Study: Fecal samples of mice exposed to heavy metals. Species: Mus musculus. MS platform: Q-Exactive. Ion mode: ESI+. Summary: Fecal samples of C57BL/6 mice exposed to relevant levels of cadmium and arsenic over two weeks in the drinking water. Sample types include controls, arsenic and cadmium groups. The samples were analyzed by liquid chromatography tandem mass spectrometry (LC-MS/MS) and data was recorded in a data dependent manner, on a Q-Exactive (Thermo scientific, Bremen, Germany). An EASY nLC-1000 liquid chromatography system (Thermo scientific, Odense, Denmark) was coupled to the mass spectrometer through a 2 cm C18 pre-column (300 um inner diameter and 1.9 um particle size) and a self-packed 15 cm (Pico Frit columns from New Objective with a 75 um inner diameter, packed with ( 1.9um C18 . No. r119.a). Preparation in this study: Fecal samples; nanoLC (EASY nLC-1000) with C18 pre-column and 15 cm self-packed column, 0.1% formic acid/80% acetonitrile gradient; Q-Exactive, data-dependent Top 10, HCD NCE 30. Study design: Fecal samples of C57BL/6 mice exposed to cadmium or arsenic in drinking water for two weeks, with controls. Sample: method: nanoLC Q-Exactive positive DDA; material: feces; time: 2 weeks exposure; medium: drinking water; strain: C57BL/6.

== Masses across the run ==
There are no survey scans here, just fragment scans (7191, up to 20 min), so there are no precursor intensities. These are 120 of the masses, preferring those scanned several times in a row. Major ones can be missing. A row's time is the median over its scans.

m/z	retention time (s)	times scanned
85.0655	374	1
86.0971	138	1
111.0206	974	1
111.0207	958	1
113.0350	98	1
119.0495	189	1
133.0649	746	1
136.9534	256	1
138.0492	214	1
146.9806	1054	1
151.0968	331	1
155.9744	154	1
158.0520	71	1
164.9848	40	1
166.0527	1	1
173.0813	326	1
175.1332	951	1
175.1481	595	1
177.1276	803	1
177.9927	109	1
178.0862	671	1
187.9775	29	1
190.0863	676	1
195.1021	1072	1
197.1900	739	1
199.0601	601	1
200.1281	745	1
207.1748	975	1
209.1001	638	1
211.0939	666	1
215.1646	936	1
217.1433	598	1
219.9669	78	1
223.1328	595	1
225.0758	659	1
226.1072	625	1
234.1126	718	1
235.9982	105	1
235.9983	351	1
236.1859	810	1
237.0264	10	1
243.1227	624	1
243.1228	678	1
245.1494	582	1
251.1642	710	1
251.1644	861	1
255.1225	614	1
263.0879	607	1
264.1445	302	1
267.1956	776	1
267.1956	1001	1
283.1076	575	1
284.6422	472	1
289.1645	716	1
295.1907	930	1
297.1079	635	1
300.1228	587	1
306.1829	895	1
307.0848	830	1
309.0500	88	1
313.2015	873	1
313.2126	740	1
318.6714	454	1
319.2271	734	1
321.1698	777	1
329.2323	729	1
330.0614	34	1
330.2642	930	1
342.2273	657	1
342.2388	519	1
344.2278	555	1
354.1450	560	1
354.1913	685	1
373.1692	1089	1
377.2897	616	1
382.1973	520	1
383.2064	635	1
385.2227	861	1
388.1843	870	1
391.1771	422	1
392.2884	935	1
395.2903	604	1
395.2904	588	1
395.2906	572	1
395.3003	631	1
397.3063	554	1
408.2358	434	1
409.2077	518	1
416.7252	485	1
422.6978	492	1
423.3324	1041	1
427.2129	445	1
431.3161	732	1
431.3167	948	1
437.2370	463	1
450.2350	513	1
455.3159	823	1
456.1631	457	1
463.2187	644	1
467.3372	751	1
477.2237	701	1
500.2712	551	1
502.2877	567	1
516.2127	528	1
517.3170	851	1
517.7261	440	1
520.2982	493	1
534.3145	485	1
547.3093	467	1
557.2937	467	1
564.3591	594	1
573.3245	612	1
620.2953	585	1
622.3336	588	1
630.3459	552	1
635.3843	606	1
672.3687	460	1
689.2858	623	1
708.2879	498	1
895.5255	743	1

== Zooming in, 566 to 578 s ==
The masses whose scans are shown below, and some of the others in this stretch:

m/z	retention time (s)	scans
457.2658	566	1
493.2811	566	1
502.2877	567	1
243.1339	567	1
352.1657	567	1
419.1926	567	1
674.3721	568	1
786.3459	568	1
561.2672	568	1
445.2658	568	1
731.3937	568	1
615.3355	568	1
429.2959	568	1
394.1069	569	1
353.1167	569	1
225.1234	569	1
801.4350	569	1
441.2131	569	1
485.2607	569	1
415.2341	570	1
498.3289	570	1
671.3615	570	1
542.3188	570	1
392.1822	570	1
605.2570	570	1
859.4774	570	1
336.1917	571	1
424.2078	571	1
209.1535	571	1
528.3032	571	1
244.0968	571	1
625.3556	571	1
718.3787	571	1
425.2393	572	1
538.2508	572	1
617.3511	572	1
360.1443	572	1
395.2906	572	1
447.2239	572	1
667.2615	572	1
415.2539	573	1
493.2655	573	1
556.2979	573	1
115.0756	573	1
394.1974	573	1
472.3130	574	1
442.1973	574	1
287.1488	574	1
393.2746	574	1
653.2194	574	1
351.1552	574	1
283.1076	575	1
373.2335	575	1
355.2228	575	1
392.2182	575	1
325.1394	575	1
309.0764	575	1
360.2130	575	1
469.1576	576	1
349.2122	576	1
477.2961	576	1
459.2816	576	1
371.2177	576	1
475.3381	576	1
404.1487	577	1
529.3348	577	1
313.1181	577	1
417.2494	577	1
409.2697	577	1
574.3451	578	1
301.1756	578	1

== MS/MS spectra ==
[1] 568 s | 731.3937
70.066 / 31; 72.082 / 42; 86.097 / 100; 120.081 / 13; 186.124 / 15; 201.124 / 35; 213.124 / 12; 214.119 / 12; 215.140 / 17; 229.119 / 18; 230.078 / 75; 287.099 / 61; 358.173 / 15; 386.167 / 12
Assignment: Ion formula probably C36H55N6O10+. Another ion of the same compound would help confirm this.
Assigned peaks:
- 70.066 C4H8N+
- 72.082 C4H10N+
- 86.097 C5H12N+
- 120.081 C8H10N+
- 186.124 C8H16N3O2+
- 201.124 C9H17N2O3+
- 213.124 C10H17N2O3+
- 214.119 C9H16N3O3+
- 215.140 C10H19N2O3+
- 229.119 C10H17N2O4+
- 230.078 C8H12N3O5+

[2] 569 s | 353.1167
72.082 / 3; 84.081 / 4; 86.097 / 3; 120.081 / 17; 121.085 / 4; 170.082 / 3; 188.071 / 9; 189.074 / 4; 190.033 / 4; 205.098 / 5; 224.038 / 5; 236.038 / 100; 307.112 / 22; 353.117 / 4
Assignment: Ion formula probably C16H21N2O5S+.
Structure candidates for C16H20N2O5S [M+H]+, most likely first:
- Benzylpenicilloic acid, CC1(C)SC(C(NC(=O)Cc2ccccc2)C(=O)O)NC1C(=O)O (17%)
- other (83%)
Assigned peaks:
- 120.081 C8H10N+
- 188.071 C11H10NO2+ (C5H11NO3S lost)
- 205.098 C11H13N2O2+ (C5H8O3S lost)
- 224.038 C10H10NO3S+ (C6H11NO2 lost)
- 236.038 C11H10NO3S+ (C5H11NO2 lost)
- 307.112 C15H19N2O3S+ (CH2O2 lost)
- 353.117 precursor

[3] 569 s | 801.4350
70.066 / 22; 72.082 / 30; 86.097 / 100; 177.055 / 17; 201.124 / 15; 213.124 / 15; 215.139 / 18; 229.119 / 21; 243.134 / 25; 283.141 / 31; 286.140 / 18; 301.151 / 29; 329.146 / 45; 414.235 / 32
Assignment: Small ions: 86.097 C5H12N+, 72.082 C4H10N+, 70.066 C4H8N+. Often a marker: 86.097 (leucine or isoleucine immonium), 70.066 (proline immonium); isomers are possible.

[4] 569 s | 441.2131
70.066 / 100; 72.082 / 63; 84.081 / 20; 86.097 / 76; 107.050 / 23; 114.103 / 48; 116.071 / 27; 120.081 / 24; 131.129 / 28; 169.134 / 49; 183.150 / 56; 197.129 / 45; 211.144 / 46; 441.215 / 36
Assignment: Formula candidates: C23H29N4O5+, score 0.56. If right, neutral C23H28N4O5, [M+H]+. Assuming C23H29N4O5+: peaks explained: 211.144 C11H19N2O2+, 197.129 C10H17N2O2+, 183.150 C10H19N2O+, 169.134 C9H17N2O+, 131.129 C5H15N4+, 120.081 C8H10N+, 116.071 C5H10NO2+, 114.103 C5H12N3+, 107.050 C7H7O+, 86.097 C5H12N+, 84.081 C5H10N+, 72.082 C4H10N+, 70.066 C4H8N+.

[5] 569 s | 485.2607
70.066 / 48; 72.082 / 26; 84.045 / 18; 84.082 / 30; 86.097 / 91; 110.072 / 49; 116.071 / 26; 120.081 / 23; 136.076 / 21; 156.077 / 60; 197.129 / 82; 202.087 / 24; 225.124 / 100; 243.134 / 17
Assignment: Ion formula probably C22H37N4O8+.
Assigned peaks:
- 70.066 C4H8N+
- 72.082 C4H10N+
- 84.045 C4H6NO+
- 84.082 C5H10N+
- 86.097 C5H12N+
- 110.072 C5H8N3+
- 116.071 C5H10NO2+
- 120.081 C8H10N+
- 136.076 C8H10NO+
- 156.077 C6H10N3O2+
- 197.129 C10H17N2O2+
- 202.087 C12H12NO2+
- 225.124 C11H17N2O3+
- 243.134 C11H19N2O4+

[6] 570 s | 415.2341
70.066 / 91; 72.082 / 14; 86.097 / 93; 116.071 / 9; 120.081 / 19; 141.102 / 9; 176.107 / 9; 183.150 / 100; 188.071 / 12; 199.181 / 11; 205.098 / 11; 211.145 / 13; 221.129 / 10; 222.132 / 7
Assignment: Tentatively CCC(C)C(NC(=O)C1CCCN1)C(=O)NC(Cc1c[nH]c2ccccc12)C(=O)O or a related isomer (C22H30N4O4, [M+H]+).
Assigned peaks:
- 70.066 C4H8N+
- 72.082 C4H10N+
- 86.097 C5H12N+
- 116.071 C5H10NO2+
- 120.081 C8H10N+
- 141.102 C7H13N2O+
- 176.107 C11H14NO+
- 183.150 C10H19N2O+
- 188.071 C11H10NO2+
- 199.181 C11H23N2O+
- 205.098 C11H13N2O2+
- 211.145 C11H19N2O2+
- 221.129 C12H17N2O2+ (C10H14N2O2 lost)

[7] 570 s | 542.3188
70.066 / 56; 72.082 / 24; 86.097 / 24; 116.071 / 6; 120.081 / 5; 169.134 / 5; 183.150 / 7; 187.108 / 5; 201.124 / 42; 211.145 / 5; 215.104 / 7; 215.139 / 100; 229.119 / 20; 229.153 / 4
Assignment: Tentatively CC(C)CC(N)C(=O)NC(CC(=O)O)C(=O)NC(C(=O)N1CCCC1C(=O)NC(C(=O)O)C(C)C)C(C)C or a related isomer (C25H43N5O8, [M+H]+).
Structure candidates for C25H43N5O8 [M+H]+, most likely first:
- CC(C)CC(N)C(=O)NC(CC(=O)O)C(=O)NC(C(=O)N1CCCC1C(=O)NC(C(=O)O)C(C)C)C(C)C (11%)
- CC(C)CC(NC(=O)C(N)CC(=O)O)C(=O)NC(C(=O)N1CCCC1C(=O)NC(C(=O)O)C(C)C)C(C)C (in silico) (5%)
- CCC(C)C(NC(=O)C(N)CC(=O)O)C(=O)NC(C(=O)N1CCCC1C(=O)NC(C(=O)O)C(C)C)C(C)C (in silico) (3%)
- other (81%)
Assigned peaks:
- 70.066 C4H8N+
- 72.082 C4H10N+
- 86.097 C5H12N+
- 116.071 C5H10NO2+
- 120.081 C8H10N+
- 169.134 C9H17N2O+
- 183.150 C10H19N2O+
- 187.108 C8H15N2O3+
- 201.124 C9H17N2O3+
- 211.145 C11H19N2O2+
- 215.104 C9H15N2O4+
- 215.139 C10H19N2O3+
- 229.119 C10H17N2O4+

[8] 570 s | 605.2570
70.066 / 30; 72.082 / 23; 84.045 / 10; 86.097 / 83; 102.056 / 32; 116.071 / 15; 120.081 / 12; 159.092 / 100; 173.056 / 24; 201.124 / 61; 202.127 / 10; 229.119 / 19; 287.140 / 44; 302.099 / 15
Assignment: Small ions: 173.056 C6H9N2O4+, 159.092 C10H11N2+, 120.081 C8H10N+, 116.071 C5H10NO2+, 102.056 C4H8NO2+, 86.097 C5H12N+, 84.045 C4H6NO+, 72.082 C4H10N+, 70.066 C4H8N+. Often a marker: 159.092 (tryptophan immonium), 86.097 (leucine or isoleucine immonium), 70.066 (proline immonium); isomers are possible.

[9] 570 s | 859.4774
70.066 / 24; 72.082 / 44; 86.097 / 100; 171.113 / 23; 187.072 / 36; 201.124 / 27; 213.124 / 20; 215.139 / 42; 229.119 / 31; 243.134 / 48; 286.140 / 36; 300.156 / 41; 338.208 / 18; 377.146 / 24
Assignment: Ion formula probably C42H71N2O16+. Another ion of the same compound would help confirm this.
Assigned peaks:
- 70.066 C4H8N+
- 72.082 C4H10N+
- 86.097 C5H12N+
- 171.113 C8H15N2O2+
- 187.072 C7H11N2O4+
- 201.124 C9H17N2O3+
- 213.124 C10H17N2O3+
- 215.139 C10H19N2O3+
- 229.119 C10H17N2O4+
- 243.134 C11H19N2O4+
- 377.146 C16H25O10+

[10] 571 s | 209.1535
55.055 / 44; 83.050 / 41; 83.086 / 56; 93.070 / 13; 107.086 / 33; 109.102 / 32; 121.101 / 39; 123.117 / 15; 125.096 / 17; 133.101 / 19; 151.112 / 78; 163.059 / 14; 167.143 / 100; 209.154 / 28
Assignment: The ion is C13H21O2+.
Assigned peaks:
- 55.055 C4H7+ (C9H14O2 lost)
- 83.050 C5H7O+ (C8H14O lost)
- 83.086 C6H11+ (C7H10O2 lost)
- 93.070 C7H9+ (C6H12O2 lost)
- 107.086 C8H11+ (C5H10O2 lost)
- 109.102 C8H13+ (C5H8O2 lost)
- 121.101 C9H13+ (C4H8O2 lost)
- 123.117 C9H15+ (C4H6O2 lost)
- 125.096 C8H13O+ (C5H8O lost)
- 133.101 C10H13+ (C3H8O2 lost)
- 151.112 C10H15O+ (C3H6O lost)
- 167.143 C11H19O+ (C2H2O lost)
- 209.154 precursor

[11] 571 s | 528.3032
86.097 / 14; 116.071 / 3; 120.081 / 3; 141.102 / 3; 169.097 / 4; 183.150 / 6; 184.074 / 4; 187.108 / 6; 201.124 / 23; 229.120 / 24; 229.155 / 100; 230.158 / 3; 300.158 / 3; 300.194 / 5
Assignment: Ion C24H42N5O8+, likely [M+H]+ of C24H41N5O8; structure open.
Assigned peaks:
- 86.097 C5H12N+
- 169.097 C8H13N2O2+
- 183.150 C10H19N2O+
- 187.108 C8H15N2O3+
- 201.124 C9H17N2O3+
- 229.120 C10H17N2O4+
- 300.194 C14H26N3O4+

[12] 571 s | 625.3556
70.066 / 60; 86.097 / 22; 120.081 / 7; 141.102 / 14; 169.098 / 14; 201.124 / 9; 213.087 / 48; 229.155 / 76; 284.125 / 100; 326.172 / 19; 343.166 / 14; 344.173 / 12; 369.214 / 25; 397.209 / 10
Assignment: Ion C29H49N6O9+, likely [M+H]+ of C29H48N6O9; structure open.
Structure candidates for C29H48N6O9 [M+H]+, most likely first:
- CCC(C)C(NC(=O)C(CC(=O)O)NC(=O)C1CCCN1C(=O)C(C)N)C(=O)N1CCCC1C(=O)NC(CC(C)C)C(=O)O (31%)
- CCC(C)C(NC(=O)C1CCCN1C(=O)C(NC(=O)C1CCCN1C(=O)C(CCC(=O)O)NC(=O)CN)C(C)CC)C(=O)O (8%)
- other (61%)
Assigned peaks:
- 70.066 C4H8N+
- 86.097 C5H12N+
- 120.081 C8H10N+
- 141.102 C7H13N2O+
- 169.098 C8H13N2O2+
- 201.124 C9H17N2O3+
- 213.087 C9H13N2O4+
- 229.155 C11H21N2O3+
- 284.125 C12H18N3O5+
- 326.172 C15H24N3O5+
- 343.166 C19H23N2O4+
- 397.209 C18H29N4O6+

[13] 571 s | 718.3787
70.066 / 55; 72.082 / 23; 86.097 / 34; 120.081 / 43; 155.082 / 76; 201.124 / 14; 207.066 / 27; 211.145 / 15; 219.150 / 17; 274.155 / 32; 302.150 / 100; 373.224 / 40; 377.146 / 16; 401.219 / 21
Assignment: Ion C34H52N7O10+, likely [M+H]+ of C34H51N7O10; structure open.
Assigned peaks:
- 70.066 C4H8N+
- 72.082 C4H10N+
- 86.097 C5H12N+
- 120.081 C8H10N+
- 155.082 C7H11N2O2+
- 201.124 C9H17N2O3+
- 207.066 C11H11O4+
- 211.145 C11H19N2O2+
- 219.150 C13H19N2O+
- 274.155 C15H20N3O2+
- 302.150 C16H20N3O3+

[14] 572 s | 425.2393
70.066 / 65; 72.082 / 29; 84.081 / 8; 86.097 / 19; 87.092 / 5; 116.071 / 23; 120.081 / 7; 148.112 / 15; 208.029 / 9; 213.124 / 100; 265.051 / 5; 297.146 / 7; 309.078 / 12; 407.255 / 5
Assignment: The ion is C20H33N4O6+.
Assigned peaks:
- 70.066 C4H8N+
- 72.082 C4H10N+
- 84.081 C5H10N+
- 86.097 C5H12N+
- 87.092 C4H11N2+
- 116.071 C5H10NO2+
- 120.081 C8H10N+
- 148.112 C10H14N+
- 213.124 C10H17N2O3+
- 297.146 C14H21N2O5+ (C6H12N2O lost)

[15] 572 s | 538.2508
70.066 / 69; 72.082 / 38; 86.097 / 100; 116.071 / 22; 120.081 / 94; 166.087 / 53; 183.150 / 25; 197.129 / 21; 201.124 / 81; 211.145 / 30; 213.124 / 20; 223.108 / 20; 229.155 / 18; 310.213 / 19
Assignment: Ion C24H36N5O9+, likely [M+H]+ of C24H35N5O9; structure open.
Assigned peaks:
- 70.066 C4H8N+
- 72.082 C4H10N+
- 86.097 C5H12N+
- 116.071 C5H10NO2+
- 120.081 C8H10N+
- 166.087 C9H12NO2+
- 183.150 C10H19N2O+
- 197.129 C10H17N2O2+
- 201.124 C9H17N2O3+
- 211.145 C11H19N2O2+
- 213.124 C10H17N2O3+
- 223.108 C11H15N2O3+
- 229.155 C11H21N2O3+
- 310.213 C16H28N3O3+

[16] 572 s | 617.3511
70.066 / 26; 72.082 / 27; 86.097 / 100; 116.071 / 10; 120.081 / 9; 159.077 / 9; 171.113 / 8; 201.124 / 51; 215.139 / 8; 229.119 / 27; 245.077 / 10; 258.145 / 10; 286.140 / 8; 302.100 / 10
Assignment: Ion formula probably C27H49N6O10+.
Assigned peaks:
- 70.066 C4H8N+
- 72.082 C4H10N+
- 86.097 C5H12N+
- 116.071 C5H10NO2+
- 120.081 C8H10N+
- 159.077 C6H11N2O3+
- 171.113 C8H15N2O2+
- 201.124 C9H17N2O3+
- 215.139 C10H19N2O3+
- 229.119 C10H17N2O4+
- 258.145 C11H20N3O4+
- 302.100 C11H16N3O7+

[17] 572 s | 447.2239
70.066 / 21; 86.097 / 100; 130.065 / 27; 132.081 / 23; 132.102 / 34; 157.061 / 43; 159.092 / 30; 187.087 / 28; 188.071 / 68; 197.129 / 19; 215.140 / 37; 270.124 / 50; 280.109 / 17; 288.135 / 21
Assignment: Tentatively CCC(C)C(NC(=O)C(Cc1c[nH]c2ccccc12)NC(=O)C(N)CCC(=O)O)C(=O)O or a related isomer (C22H30N4O6, [M+H]+). Class: Polypeptides.
Assigned peaks:
- 70.066 C4H8N+
- 86.097 C5H12N+
- 130.065 C9H8N+
- 132.081 C9H10N+
- 132.102 C6H14NO2+
- 157.061 C6H9N2O3+
- 159.092 C10H11N2+
- 187.087 C11H11N2O+
- 188.071 C11H10NO2+
- 197.129 C10H17N2O2+
- 215.140 C10H19N2O3+
- 270.124 C15H16N3O2+ (C7H15NO4 lost)
- 288.135 C15H18N3O3+ (C7H13NO3 lost)

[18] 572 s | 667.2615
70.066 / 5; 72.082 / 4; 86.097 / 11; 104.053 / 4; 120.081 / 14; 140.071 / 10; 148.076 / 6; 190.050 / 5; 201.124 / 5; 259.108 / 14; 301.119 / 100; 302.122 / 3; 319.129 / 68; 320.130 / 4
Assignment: Small ions: 120.081 C8H10N+, 86.097 C5H12N+.

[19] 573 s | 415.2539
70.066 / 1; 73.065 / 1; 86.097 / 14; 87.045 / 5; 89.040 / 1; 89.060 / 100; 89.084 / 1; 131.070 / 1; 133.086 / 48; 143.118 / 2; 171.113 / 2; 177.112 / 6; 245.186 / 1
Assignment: Small ions: 89.060 C4H9O2+, 87.045 C4H7O2+, 86.097 C5H12N+. Often a marker: 89.060 (polyethylene glycol unit); isomers are possible.

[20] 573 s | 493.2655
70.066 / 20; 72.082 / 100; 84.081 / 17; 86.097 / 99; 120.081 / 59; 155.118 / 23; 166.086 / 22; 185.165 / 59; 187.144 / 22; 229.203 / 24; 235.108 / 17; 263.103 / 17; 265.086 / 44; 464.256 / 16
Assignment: Ion C24H37N4O7+, likely [M+H]+ of C24H36N4O7; structure open.
Structure candidates for C24H36N4O7 [M+H]+, most likely first:
- CC(C)CC(NC(=O)C(N)C(C)C)C(=O)NC(CC(=O)O)C(=O)NC(Cc1ccccc1)C(=O)O (in silico) (15%)
- other (85%)
Assigned peaks:
- 70.066 C4H8N+
- 72.082 C4H10N+
- 84.081 C5H10N+
- 86.097 C5H12N+
- 120.081 C8H10N+
- 155.118 C8H15N2O+
- 166.086 C9H12NO2+
- 185.165 C10H21N2O+
- 187.144 C9H19N2O2+
- 229.203 C11H25N4O+
- 235.108 C12H15N2O3+
- 263.103 C13H15N2O4+
- 265.086 C17H13O3+

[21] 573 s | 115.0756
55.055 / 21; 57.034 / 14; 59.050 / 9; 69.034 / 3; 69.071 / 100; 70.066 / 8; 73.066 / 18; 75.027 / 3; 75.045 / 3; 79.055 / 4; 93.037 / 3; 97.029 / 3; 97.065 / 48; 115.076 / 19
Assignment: Level 3: related to the [M+H]+ ion of Mevalolactone, CC1(O)CCOC(=O)C1, with -O (-15.9949 Da). (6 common, 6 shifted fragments) That gives C6H10O2 ([M+H]+). Most simply one oxygen fewer (a deoxy form), position undetermined. The scaffold is a hypothesis.
Assigned peaks:
- 55.055 C4H7+ (C2H4O2 lost)
- 59.050 C3H7O+ (C3H4O lost)
- 69.034 C4H5O+ (C2H6O lost)
- 69.071 C5H9+ (CH2O2 lost)
- 73.066 C4H9O+ (C2H2O lost)
- 79.055 C6H7+ (2 H2O lost)
- 97.065 C6H9O+ (H2O lost)
- 115.076 precursor

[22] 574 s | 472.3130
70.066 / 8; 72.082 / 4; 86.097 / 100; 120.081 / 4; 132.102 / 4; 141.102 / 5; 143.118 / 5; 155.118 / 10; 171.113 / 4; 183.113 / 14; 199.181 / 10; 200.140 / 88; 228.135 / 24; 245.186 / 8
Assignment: Ion C22H42N5O6+, likely [M+H]+ of C22H41N5O6; structure open.
Assigned peaks:
- 70.066 C4H8N+
- 72.082 C4H10N+
- 86.097 C5H12N+
- 120.081 C8H10N+
- 141.102 C7H13N2O+
- 143.118 C7H15N2O+
- 155.118 C8H15N2O+
- 183.113 C9H15N2O2+
- 199.181 C11H23N2O+
- 200.140 C9H18N3O2+
- 228.135 C10H18N3O3+
- 245.186 C12H25N2O3+

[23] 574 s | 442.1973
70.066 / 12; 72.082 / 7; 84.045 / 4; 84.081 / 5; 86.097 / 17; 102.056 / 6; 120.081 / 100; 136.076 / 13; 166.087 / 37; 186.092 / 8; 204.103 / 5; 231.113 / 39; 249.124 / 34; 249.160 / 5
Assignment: Likely Glu-Phe-Phe, NC(CCC(=O)O)C(=O)NC(Cc1ccccc1)C(=O)NC(Cc1ccccc1)C(=O)O or a close isomer (C23H27N3O6, [M+H]+).
Assigned peaks:
- 70.066 C4H8N+
- 72.082 C4H10N+
- 84.045 C4H6NO+
- 84.081 C5H10N+
- 86.097 C5H12N+
- 102.056 C4H8NO2+
- 120.081 C8H10N+
- 136.076 C8H10NO+
- 166.087 C9H12NO2+
- 186.092 C12H12NO+
- 204.103 C12H14NO2+
- 231.113 C13H15N2O2+
- 249.124 C13H17N2O3+ (C10H11NO3 lost)
- 249.160 C14H21N2O2+ (C9H7NO4 lost)

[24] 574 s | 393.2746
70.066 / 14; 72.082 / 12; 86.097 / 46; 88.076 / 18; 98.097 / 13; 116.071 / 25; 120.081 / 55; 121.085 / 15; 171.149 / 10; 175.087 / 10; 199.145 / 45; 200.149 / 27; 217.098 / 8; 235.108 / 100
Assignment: Ion formula probably C22H37N2O4+. Another ion of the same compound would help confirm this.
Assigned peaks:
- 70.066 C4H8N+
- 72.082 C4H10N+
- 86.097 C5H12N+
- 88.076 C4H10NO+
- 98.097 C6H12N+
- 116.071 C5H10NO2+
- 120.081 C8H10N+
- 171.149 C9H19N2O+
- 175.087 C10H11N2O+
- 199.145 C10H19N2O2+ (C12H18O2 lost)
- 235.108 C12H15N2O3+ (C10H22O lost)

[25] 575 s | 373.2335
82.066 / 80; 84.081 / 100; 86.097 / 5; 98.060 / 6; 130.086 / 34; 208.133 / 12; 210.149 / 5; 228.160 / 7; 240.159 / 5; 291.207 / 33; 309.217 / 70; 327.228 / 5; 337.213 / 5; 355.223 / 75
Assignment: Ion C18H33N2O6+, likely [M+H]+ of C18H32N2O6; structure open. Class: Carboxylic acids and derivatives.
Assigned peaks:
- 82.066 C5H8N+
- 84.081 C5H10N+
- 86.097 C5H12N+
- 98.060 C5H8NO+
- 130.086 C6H12NO2+
- 208.133 C12H18NO2+ (C6H15NO4 lost)
- 210.149 C12H20NO2+ (C6H13NO4 lost)
- 228.160 C12H22NO3+ (C6H11NO3 lost)
- 240.159 C13H22NO3+ (C5H11NO3 lost)
- 291.207 C17H27N2O2+
- 309.217 C17H29N2O3+ (CH2O2 + H2O lost)
- 327.228 C17H31N2O4+ (CH2O2 lost)
- 337.213 C18H29N2O4+ (2 H2O lost)
- 355.223 C18H31N2O5+ (H2O lost)

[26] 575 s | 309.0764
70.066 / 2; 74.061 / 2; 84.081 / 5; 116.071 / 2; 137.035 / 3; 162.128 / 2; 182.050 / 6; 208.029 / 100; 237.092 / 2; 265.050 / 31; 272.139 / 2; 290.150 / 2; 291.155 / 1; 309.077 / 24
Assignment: Ion formula probably C11H13N6O3S+. Another ion of the same compound would help confirm this.
Assigned peaks:
- 84.081 C5H10N+
- 182.050 C6H8N5S+ (C5H5NO3 lost)
- 208.029 C7H6N5OS+ (C4H7NO2 lost)
- 265.050 C9H9N6O2S+ (C2H4O lost)
- 309.077 precursor

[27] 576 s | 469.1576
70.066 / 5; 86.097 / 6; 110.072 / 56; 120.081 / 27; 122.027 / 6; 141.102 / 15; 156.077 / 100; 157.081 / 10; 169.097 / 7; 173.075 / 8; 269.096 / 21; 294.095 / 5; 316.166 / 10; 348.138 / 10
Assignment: Ion C20H29N4O5S2+, likely [M+H]+ of C20H28N4O5S2; structure open. A better scan would help confirm this.
Assigned peaks:
- 70.066 C4H8N+
- 86.097 C5H12N+
- 110.072 C5H8N3+
- 120.081 C8H10N+
- 122.027 C3H8NO2S+
- 141.102 C7H13N2O+
- 156.077 C6H10N3O2+
- 169.097 C8H13N2O2+
- 173.075 C7H13N2OS+
- 269.096 C12H17N2O3S+
- 316.166 C17H22N3O3+ (C3H7NO2S2 lost)
- 348.138 C17H22N3O3S+ (C3H7NO2S lost)

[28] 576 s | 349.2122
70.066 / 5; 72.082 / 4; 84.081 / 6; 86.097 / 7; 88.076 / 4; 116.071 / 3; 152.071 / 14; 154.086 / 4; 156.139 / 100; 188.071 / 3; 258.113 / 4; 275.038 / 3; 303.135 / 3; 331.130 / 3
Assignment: Ion C19H29N2O4+, likely [M+H]+ of C19H28N2O4; structure open.
Assigned peaks:
- 70.066 C4H8N+
- 72.082 C4H10N+
- 84.081 C5H10N+
- 86.097 C5H12N+
- 88.076 C4H10NO+
- 152.071 C8H10NO2+ (C11H19NO2 lost)
- 156.139 C9H18NO+ (C10H11NO3 lost)

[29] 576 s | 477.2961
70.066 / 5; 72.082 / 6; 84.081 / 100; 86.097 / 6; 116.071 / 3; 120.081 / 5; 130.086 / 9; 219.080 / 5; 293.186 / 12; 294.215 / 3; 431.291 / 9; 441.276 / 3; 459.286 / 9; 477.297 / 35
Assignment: The ion is C26H41N2O6+.
Structure candidates, most likely first:
- CCCCCC(O)C=CC1=C(CC=CCCCC(=O)O)C(C)(O)N(CCCCC(N)C(=O)O)C1=O as [M+H-H2O]+ (8%)
- CCCCCC(=O)C=CC1=C(CC=CCCCC(=O)O)C(C)N(CCCCC(N)C(=O)O)C1=O as [M+H]+ (in silico) (4%)
- other (88%)
Assigned peaks:
- 70.066 C4H8N+
- 72.082 C4H10N+
- 84.081 C5H10N+
- 86.097 C5H12N+
- 120.081 C8H10N+
- 130.086 C6H12NO2+
- 293.186 C16H25N2O3+ (C10H16O3 lost)
- 431.291 C25H39N2O4+ (CH2O2 lost)
- 459.286 C26H39N2O5+ (H2O lost)
- 477.297 precursor

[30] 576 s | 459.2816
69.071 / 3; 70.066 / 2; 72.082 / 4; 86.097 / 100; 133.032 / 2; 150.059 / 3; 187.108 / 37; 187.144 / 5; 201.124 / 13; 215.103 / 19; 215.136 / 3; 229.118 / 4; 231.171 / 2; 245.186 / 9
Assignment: Tentatively CCC(C)C(N)C(=O)NC(CC(C)C)C(=O)NC(CC(=O)O)C(=O)NC(C(=O)O)C(C)C or a related isomer (C21H38N4O7, [M+H]+).
Assigned peaks:
- 72.082 C4H10N+
- 86.097 C5H12N+
- 187.108 C8H15N2O3+
- 201.124 C9H17N2O3+
- 215.103 C9H15N2O4+
- 229.118 C10H17N2O4+
- 245.186 C12H25N2O3+

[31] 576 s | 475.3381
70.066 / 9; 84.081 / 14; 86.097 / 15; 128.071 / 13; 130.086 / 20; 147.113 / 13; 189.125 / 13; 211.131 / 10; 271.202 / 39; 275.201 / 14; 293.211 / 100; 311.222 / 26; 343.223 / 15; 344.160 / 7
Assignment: Ion formula probably C24H47N2O7+.
Assigned peaks:
- 70.066 C4H8N+
- 84.081 C5H10N+
- 86.097 C5H12N+
- 128.071 C6H10NO2+
- 130.086 C6H12NO2+
- 147.113 C6H15N2O2+
- 189.125 C8H17N2O3+
- 271.202 C14H27N2O3+
- 311.222 C18H31O4+ (C6H16N2O3 lost)
- 343.223 C17H31N2O5+ (C7H16O2 lost)

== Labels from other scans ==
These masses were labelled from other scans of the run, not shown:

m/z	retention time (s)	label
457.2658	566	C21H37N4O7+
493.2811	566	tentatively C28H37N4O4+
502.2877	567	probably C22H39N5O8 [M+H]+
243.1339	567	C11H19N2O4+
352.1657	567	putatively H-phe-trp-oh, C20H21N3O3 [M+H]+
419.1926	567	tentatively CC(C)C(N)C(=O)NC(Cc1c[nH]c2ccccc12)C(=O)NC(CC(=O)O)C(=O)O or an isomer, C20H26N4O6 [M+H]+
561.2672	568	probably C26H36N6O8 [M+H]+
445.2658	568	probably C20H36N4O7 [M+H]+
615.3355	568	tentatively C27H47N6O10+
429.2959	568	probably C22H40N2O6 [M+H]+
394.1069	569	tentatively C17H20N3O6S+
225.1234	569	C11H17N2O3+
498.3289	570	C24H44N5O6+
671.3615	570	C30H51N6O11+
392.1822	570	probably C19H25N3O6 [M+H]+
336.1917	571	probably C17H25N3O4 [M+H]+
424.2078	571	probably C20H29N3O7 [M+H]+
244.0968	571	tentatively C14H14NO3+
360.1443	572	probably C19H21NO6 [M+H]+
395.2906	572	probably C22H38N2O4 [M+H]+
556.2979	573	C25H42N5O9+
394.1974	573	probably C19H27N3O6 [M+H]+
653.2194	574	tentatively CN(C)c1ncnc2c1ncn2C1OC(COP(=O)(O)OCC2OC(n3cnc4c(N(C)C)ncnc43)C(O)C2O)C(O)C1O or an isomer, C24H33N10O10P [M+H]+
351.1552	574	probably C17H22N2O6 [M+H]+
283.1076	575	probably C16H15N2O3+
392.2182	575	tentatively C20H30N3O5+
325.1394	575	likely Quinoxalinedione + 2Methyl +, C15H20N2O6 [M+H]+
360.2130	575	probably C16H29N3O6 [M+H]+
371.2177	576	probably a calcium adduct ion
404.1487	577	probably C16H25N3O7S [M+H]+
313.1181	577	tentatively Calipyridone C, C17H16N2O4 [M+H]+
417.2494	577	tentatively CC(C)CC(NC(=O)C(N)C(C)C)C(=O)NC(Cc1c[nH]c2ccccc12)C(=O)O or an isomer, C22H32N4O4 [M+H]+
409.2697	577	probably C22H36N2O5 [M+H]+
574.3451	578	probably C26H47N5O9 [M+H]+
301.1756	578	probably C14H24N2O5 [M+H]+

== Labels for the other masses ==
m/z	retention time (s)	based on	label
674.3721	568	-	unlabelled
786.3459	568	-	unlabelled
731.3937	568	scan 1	tentatively C36H55N6O10+
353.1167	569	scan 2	tentatively C16H21N2O5S+
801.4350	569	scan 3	unlabelled
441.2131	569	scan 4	unlabelled
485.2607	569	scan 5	tentatively C22H37N4O8+
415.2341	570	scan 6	tentatively CCC(C)C(NC(=O)C1CCCN1)C(=O)NC(Cc1c[nH]c2ccccc12)C(=O)O or an isomer, C22H30N4O4 [M+H]+
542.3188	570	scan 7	tentatively CC(C)CC(N)C(=O)NC(CC(=O)O)C(=O)NC(C(=O)N1CCCC1C(=O)NC(C(=O)O)C(C)C)C(C)C or an isomer, C25H43N5O8 [M+H]+
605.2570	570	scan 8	unlabelled
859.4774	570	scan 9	tentatively C42H71N2O16+
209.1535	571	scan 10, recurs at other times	C13H21O2+ (perhaps background, or a peak's tail)
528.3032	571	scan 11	probably C24H41N5O8 [M+H]+
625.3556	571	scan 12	probably C29H48N6O9 [M+H]+
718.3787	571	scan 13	probably C34H51N7O10 [M+H]+
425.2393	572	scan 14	C20H33N4O6+
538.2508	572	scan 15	probably C24H35N5O9 [M+H]+
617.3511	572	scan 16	tentatively C27H49N6O10+
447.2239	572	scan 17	tentatively CCC(C)C(NC(=O)C(Cc1c[nH]c2ccccc12)NC(=O)C(N)CCC(=O)O)C(=O)O or an isomer, C22H30N4O6 [M+H]+
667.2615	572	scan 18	unlabelled
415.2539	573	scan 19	unlabelled
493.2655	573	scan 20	probably C24H36N4O7 [M+H]+
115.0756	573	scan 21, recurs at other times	probably C6H10O2 [M+H]+ (perhaps background, or a peak's tail)
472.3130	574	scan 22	probably C22H41N5O6 [M+H]+
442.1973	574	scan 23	likely Glu-Phe-Phe or an isomer, C23H27N3O6 [M+H]+
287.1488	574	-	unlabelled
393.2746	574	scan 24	tentatively C22H37N2O4+
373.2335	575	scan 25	probably C18H32N2O6 [M+H]+
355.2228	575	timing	probably [M+H-H2O]+ of the molecule that gives 373.2335 (C18H32N2O6)
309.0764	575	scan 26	tentatively C11H13N6O3S+
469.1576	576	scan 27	probably C20H28N4O5S2 [M+H]+
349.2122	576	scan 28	probably C19H28N2O4 [M+H]+
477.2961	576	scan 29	C26H41N2O6+
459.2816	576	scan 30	tentatively CCC(C)C(N)C(=O)NC(CC(C)C)C(=O)NC(CC(=O)O)C(=O)NC(C(=O)O)C(C)C or an isomer, C21H38N4O7 [M+H]+
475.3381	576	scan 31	tentatively C24H47N2O7+
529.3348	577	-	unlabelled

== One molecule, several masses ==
- At 575 s, 2 masses probably come from one molecule, C18H32N2O6: 373.2335 [M+H]+ and 355.2228 [M+H-H2O]+.